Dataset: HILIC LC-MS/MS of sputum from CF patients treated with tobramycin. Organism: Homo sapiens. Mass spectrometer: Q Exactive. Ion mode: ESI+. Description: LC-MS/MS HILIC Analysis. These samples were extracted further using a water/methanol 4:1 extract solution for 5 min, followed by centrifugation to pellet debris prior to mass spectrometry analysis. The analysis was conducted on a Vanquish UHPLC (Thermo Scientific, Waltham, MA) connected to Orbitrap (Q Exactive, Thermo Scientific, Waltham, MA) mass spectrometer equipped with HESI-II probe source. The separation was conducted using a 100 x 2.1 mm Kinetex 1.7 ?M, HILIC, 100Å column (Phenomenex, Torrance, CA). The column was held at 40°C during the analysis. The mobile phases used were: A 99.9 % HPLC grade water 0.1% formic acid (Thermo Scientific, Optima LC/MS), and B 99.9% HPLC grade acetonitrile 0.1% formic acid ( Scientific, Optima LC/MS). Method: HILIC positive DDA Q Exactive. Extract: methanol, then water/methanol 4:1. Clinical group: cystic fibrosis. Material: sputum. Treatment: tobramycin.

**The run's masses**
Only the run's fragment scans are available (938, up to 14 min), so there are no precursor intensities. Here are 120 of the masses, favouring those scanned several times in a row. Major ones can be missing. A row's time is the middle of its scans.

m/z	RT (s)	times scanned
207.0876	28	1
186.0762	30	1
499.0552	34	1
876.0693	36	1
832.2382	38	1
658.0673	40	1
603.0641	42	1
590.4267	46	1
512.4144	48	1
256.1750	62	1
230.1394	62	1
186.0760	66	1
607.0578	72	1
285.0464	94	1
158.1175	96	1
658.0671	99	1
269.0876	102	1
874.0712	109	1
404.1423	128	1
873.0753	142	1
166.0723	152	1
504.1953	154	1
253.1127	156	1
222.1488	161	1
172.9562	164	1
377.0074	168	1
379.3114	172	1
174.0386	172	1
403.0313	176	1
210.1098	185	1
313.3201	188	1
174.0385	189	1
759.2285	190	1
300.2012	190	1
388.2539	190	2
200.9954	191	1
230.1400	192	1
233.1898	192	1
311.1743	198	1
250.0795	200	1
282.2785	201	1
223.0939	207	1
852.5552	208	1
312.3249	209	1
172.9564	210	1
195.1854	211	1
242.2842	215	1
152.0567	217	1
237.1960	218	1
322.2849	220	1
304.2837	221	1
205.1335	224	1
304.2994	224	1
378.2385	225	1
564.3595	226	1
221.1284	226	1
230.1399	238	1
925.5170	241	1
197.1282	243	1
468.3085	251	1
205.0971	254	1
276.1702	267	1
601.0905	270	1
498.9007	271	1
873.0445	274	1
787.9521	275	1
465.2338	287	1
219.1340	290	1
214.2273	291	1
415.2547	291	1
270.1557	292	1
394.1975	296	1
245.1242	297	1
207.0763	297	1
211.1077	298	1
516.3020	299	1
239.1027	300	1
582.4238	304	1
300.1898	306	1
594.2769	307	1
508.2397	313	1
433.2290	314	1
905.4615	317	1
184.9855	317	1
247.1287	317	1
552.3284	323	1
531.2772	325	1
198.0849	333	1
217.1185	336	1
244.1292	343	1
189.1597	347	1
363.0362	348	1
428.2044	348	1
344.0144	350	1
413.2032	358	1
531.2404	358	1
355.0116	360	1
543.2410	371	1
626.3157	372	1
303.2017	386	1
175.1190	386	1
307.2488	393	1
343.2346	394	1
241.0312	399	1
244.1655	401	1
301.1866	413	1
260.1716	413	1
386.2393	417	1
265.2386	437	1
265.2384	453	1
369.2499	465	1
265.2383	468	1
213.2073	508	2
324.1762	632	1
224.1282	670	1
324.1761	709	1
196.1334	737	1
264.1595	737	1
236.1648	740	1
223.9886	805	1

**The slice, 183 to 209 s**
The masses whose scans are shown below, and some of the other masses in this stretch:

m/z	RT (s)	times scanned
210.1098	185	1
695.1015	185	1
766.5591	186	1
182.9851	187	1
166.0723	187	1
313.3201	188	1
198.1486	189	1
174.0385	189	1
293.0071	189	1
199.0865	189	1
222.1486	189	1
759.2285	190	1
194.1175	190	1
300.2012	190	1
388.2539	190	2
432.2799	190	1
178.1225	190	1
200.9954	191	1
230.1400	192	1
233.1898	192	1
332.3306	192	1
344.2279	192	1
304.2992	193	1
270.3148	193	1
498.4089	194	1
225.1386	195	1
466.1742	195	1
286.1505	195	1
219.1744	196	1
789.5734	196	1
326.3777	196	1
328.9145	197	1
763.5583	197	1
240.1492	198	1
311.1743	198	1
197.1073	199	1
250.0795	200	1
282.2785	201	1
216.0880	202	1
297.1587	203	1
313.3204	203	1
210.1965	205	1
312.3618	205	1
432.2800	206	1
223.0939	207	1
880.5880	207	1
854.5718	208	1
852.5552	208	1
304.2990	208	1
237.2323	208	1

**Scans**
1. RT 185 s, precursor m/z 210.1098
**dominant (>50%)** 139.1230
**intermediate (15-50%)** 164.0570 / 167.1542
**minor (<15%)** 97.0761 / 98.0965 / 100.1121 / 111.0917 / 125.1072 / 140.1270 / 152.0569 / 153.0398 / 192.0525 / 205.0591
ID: Low-mass fragments fit 164.0570 C6H6N5O+. Formula: undetermined. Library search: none.

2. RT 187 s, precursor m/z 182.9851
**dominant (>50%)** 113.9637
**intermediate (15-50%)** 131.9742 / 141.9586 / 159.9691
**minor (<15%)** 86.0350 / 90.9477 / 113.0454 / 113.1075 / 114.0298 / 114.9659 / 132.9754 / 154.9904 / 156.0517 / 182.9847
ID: Reads as inorganic or metal-containing ion. Confidence 0.80.

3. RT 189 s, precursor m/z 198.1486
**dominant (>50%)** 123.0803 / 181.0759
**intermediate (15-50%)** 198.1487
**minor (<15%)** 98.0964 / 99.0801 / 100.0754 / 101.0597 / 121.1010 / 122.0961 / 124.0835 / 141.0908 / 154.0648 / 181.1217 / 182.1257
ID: The ion is C11H20NO2+. Some main peaks are unassigned, so the spectrum may be mixed.

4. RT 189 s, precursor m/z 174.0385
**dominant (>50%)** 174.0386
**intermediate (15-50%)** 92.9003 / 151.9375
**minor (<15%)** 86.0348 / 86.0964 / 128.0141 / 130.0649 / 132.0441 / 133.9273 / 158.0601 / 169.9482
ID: Reads as inorganic or metal-containing ion. A better scan would help confirm this. Confidence 0.78.

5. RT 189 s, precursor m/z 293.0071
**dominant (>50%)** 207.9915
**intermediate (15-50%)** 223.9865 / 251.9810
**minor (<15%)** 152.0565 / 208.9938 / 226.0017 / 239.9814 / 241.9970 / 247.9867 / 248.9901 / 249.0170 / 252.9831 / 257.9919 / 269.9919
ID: Ranked ion formulas (unconfirmed): C8H9N2O8S+, score 0.56. The first would be C8H8N2O8S as [M+H]+. Under C8H9N2O8S+: fragments: 251.9810 C6H6NO8S+, 247.9867 C7H6NO7S+, 239.9814 C5H6NO8S+, 226.0017 C5H8NO7S+, 223.9865 C5H6NO7S+, 207.9915 C5H6NO6S+. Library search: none.

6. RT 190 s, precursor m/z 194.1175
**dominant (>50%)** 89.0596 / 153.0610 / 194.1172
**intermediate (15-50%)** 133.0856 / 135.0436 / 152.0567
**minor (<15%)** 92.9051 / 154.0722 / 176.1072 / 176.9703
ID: The ion is C11H16NO2+.

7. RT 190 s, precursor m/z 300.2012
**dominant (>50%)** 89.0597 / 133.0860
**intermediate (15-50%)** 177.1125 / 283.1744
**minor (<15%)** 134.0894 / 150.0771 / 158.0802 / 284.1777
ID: [M+NH4]+ of C12H26O7, probably Hexaethylene glycol, OCCOCCOCCOCCOCCOCCO. Confidence 0.72.
Structure candidates for C12H26O7 [M+NH4]+, most likely first: 72% Hexaethylene glycol, OCCOCCOCCOCCOCCOCCO; 28% none of these
Annotated peaks: 283.1744 = C12H27O7+ loss of NH3; 158.0802 = C7H12NO3+; 133.0860 = C6H13O3+; 89.0597 = C4H9O2+

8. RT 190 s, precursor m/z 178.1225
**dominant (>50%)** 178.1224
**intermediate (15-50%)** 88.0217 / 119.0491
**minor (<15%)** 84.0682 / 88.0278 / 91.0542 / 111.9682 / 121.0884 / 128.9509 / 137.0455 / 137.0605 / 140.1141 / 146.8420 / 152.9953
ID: The ion is C11H16NO+. A better scan would help confirm this. Confidence 0.98.
Structure candidates for C11H16NO [M]+, most likely first: 47% trimethyl(phenacyl)azanium, C[N+](C)(C)CC(=O)c1ccccc1; 53% none of these
Annotated peaks: 178.1224 = C11H16NO+ (precursor); 119.0491 = C8H7O+ loss of C3H9N; 91.0542 = C7H7+ loss of C4H9NO

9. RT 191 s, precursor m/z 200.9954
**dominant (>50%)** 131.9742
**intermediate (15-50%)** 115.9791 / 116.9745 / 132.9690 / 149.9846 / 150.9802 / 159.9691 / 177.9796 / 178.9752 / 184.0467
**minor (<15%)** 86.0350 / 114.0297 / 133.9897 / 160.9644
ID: Reads as inorganic or metal-containing ion. Confidence 0.80.

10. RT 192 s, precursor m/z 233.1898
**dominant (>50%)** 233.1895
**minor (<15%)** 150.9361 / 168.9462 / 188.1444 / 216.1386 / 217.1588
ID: Ion formula probably C16H25O+. A better scan would help confirm this.

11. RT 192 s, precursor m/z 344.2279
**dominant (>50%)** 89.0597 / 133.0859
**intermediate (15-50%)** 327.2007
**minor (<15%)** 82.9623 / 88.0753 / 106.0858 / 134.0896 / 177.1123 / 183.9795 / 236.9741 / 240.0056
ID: [M+NH4]+ of C14H30O8; best candidate, uncertain: heptaethylene glycol, OCCOCCOCCOCCOCCOCCOCCO. Confidence 0.66.
Structure candidates for C14H30O8 [M+NH4]+, most likely first: 66% heptaethylene glycol, OCCOCCOCCOCCOCCOCCOCCO; 34% none of these
Annotated peaks: 327.2007 = C14H31O8+ loss of NH3; 177.1123 = C8H17O4+; 133.0859 = C6H13O3+; 89.0597 = C4H9O2+

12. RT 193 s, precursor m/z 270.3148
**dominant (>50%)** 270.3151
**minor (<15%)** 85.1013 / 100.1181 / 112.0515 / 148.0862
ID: Ion formula probably C18H40N+.

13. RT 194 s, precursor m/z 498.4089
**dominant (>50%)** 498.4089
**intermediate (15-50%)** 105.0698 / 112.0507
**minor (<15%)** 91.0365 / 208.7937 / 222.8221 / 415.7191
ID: Low-mass fragments fit 112.0507 C4H6N3O+, 105.0698 C8H9+. Formula: undetermined. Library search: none.

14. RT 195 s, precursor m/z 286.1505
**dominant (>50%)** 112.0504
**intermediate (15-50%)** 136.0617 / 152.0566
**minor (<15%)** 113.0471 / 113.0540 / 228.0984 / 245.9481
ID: Low-mass fragments fit 136.0617 C5H6N5+, 112.0504 C4H6N3O+. Ranked ion formulas (unconfirmed): C11H20N5O4+, score 0.44. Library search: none.

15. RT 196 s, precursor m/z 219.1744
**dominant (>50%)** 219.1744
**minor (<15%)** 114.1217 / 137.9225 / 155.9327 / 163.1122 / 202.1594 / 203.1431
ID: The ion is C15H23O+. A better scan would help confirm this.

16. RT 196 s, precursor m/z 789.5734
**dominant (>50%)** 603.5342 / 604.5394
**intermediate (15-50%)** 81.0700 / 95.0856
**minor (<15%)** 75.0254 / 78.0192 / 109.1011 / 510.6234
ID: Low-mass fragments fit 109.1011 C8H13+, 95.0856 C7H11+, 81.0700 C6H9+. Formula: undetermined. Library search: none.

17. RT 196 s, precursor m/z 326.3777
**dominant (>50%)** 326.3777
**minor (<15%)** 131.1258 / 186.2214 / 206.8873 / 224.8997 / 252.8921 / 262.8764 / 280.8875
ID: The ion is C22H48N+. A better scan would help confirm this.

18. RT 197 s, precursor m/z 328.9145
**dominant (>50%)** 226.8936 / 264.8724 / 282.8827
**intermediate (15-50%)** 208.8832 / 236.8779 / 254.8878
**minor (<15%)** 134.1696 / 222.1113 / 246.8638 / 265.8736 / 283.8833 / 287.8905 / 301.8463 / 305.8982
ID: Reads as inorganic or metal-containing ion. Confidence 0.80.

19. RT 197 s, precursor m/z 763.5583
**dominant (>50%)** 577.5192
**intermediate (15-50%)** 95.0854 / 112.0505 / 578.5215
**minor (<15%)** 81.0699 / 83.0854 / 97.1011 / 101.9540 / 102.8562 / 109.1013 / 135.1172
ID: Low-mass fragments fit 135.1172 C10H15+, 112.0505 C4H6N3O+, 109.1013 C8H13+, 97.1011 C7H13+, 95.0854 C7H11+, 83.0854 C6H11+, 81.0699 C6H9+. Formula: undetermined. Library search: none.

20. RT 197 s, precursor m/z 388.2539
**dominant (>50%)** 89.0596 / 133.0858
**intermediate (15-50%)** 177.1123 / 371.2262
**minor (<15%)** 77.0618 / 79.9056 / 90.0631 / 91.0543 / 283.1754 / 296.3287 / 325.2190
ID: [M+NH4]+ of C16H34O9, probably Octaethylene glycol, OCCOCCOCCOCCOCCOCCOCCOCCO. Confidence 0.70.
Structure candidates for C16H34O9 [M+NH4]+, most likely first: 70% Octaethylene glycol, OCCOCCOCCOCCOCCOCCOCCOCCO; 30% none of these
Annotated peaks: 371.2262 = C16H35O9+ loss of NH3; 177.1123 = C8H17O4+; 133.0858 = C6H13O3+; 91.0543 = C7H7+; 89.0596 = C4H9O2+

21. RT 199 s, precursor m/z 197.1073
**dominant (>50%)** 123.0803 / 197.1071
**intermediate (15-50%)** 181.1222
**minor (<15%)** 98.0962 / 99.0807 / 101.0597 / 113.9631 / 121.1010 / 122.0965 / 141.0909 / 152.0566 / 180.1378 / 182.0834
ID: Low-mass fragments fit 121.1010 C9H13+. Formula: undetermined. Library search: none.

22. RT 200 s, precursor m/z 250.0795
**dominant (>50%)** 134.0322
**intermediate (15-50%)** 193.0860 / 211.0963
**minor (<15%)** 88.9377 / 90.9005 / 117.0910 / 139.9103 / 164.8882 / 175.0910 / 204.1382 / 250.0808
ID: [M+Na]+ of C9H13N3O4; best candidate, uncertain: Deoxycytidine, N=c1ccn(C2CC(O)C(CO)O2)c(O)n1. Confidence 0.61.
Structure candidates for C9H13N3O4 [M+Na]+, most likely first: 61% Deoxycytidine, N=c1ccn(C2CC(O)C(CO)O2)c(O)n1; 4% CC1OC(n2ccc(N)nc2=O)C(O)C1O; 35% none of these
Annotated peaks: 250.0808 = C9H13N3NaO4+ (precursor); 134.0322 = C4H5N3NaO+ loss of C5H8O3; 117.0910 = C6H13O2+ loss of C3N3NaO2

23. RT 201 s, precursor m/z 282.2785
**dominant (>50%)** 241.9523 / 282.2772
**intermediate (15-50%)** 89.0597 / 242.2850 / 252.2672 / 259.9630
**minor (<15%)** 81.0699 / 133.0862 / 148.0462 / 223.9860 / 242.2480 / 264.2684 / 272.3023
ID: Precursor loses H2O to 264.2684, CH2O to 252.2672. Low-mass fragments fit 81.0699 C6H9+. Formula: undetermined. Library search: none.

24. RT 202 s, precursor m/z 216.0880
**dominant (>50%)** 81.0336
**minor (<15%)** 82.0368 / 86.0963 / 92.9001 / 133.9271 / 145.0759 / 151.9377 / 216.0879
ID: [M+H]+ of C10H9N5O; probably kinetin, c1coc(CNc2[nH]cnc3ncnc2-3)c1 or a near isomer. Confidence 0.80.
Structure candidates for C10H9N5O [M+H]+, most likely first: 37% kinetin, c1coc(CNc2[nH]cnc3ncnc2-3)c1; 4% N-(furan-2-ylmethyl)-1H-pyrazolo[5,4-d]pyrimidin-4-amine, c1coc(CN=c2ncnc3[nH][nH]cc2-3)c1; 4% 3-(furan-2-ylmethyl)-7H-purin-6-imine, N=c1ncn(Cc2ccco2)c2nc[nH]c12; 55% none of these
Annotated peaks: 216.0879 = C10H10N5O+ (precursor); 145.0759 = C9H9N2+ loss of CHN3O; 81.0336 = C5H5O+ loss of C5H5N5

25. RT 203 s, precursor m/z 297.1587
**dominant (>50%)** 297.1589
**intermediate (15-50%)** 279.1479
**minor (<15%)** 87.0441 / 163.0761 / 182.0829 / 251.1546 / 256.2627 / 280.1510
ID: Ion formula probably C18H21N2O2+.

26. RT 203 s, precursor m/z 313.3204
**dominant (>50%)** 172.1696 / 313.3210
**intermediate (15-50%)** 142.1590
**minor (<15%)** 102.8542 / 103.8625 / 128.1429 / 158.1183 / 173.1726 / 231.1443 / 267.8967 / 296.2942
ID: Ranked ion formulas (unconfirmed): C19H41N2O+, score 0.77. The first would be C19H40N2O as [M+H]+. Under C19H41N2O+: peaks explained: 296.2942 C19H38NO+, 172.1696 C10H22NO+, 142.1590 C9H20N+, 128.1429 C8H18N+. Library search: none.

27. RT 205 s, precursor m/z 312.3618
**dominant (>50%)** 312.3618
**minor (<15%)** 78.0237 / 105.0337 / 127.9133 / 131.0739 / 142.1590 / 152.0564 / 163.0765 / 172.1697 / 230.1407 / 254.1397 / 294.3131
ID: Ion formula probably C21H46N+. A better scan would help confirm this.

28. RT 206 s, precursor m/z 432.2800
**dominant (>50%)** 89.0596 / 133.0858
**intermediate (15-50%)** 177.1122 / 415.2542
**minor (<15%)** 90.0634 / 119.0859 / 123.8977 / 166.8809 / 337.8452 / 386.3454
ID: [M+NH4]+ of C18H38O10, probably Nonaethylene glycol, OCCOCCOCCOCCOCCOCCOCCOCCOCCO. Confidence 0.86.
Structure candidates for C18H38O10 [M+NH4]+, most likely first: 86% Nonaethylene glycol, OCCOCCOCCOCCOCCOCCOCCOCCOCCO; 14% none of these
Annotated peaks: 415.2542 = C18H39O10+ loss of NH3; 177.1122 = C8H17O4+; 133.0858 = C6H13O3+; 119.0859 = C9H11+; 89.0596 = C4H9O2+

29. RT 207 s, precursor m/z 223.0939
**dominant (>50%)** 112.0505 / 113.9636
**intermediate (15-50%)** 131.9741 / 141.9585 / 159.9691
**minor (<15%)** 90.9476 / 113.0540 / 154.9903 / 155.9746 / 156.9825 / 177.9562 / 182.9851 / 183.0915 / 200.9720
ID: The ion is C8H11N6O2+. Some main peaks are unassigned, so the spectrum may be mixed.

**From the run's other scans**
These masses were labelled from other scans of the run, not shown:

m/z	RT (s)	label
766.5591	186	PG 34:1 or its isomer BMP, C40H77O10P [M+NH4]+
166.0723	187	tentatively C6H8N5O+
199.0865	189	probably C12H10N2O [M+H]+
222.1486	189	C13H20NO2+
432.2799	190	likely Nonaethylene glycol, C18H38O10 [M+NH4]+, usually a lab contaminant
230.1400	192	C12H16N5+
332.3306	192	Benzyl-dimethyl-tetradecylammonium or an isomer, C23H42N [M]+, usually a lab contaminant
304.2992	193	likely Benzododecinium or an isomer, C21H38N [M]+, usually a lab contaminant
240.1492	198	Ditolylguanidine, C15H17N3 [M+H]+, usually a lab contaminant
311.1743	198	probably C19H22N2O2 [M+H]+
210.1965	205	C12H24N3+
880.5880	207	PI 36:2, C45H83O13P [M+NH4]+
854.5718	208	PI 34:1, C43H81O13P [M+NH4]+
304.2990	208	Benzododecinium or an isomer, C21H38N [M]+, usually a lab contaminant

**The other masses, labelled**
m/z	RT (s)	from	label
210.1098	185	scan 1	unlabelled
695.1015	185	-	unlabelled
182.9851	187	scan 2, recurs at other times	probably an inorganic or metal-containing ion (perhaps background, or a peak's tail)
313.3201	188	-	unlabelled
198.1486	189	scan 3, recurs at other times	probably C11H20NO2+ (the spectrum may be mixed) (perhaps background, or a peak's tail)
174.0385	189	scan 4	probably an inorganic or metal-containing ion
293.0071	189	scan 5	unlabelled
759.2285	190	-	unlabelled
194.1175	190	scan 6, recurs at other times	probably C11H16NO2+ (perhaps background, or a peak's tail)
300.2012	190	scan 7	likely Hexaethylene glycol, C12H26O7 [M+NH4]+, usually a lab contaminant
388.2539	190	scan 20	likely Octaethylene glycol, C16H34O9 [M+NH4]+, usually a lab contaminant
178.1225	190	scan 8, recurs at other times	probably C11H16NO+ (perhaps background, or a peak's tail)
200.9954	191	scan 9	probably an inorganic or metal-containing ion
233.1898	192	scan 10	tentatively C16H25O+
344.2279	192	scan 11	tentatively heptaethylene glycol, C14H30O8 [M+NH4]+, usually a lab contaminant
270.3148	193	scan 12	tentatively C18H40N+
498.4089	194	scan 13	unlabelled
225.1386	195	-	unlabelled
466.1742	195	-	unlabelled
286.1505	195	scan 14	unlabelled
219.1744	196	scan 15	probably C15H23O+
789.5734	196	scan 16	unlabelled
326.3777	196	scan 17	probably C22H48N+
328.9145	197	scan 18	probably an inorganic or metal-containing ion
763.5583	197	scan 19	unlabelled
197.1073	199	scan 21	unlabelled
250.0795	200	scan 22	tentatively Deoxycytidine, C9H13N3O4 [M+Na]+
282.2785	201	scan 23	unlabelled
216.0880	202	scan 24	likely kinetin or an isomer, C10H9N5O [M+H]+
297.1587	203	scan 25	tentatively C18H21N2O2+
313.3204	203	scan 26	unlabelled
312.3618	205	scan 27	tentatively C21H46N+
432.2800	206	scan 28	likely Nonaethylene glycol, C18H38O10 [M+NH4]+, usually a lab contaminant
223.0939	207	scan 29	probably C8H11N6O2+ (the spectrum may be mixed)
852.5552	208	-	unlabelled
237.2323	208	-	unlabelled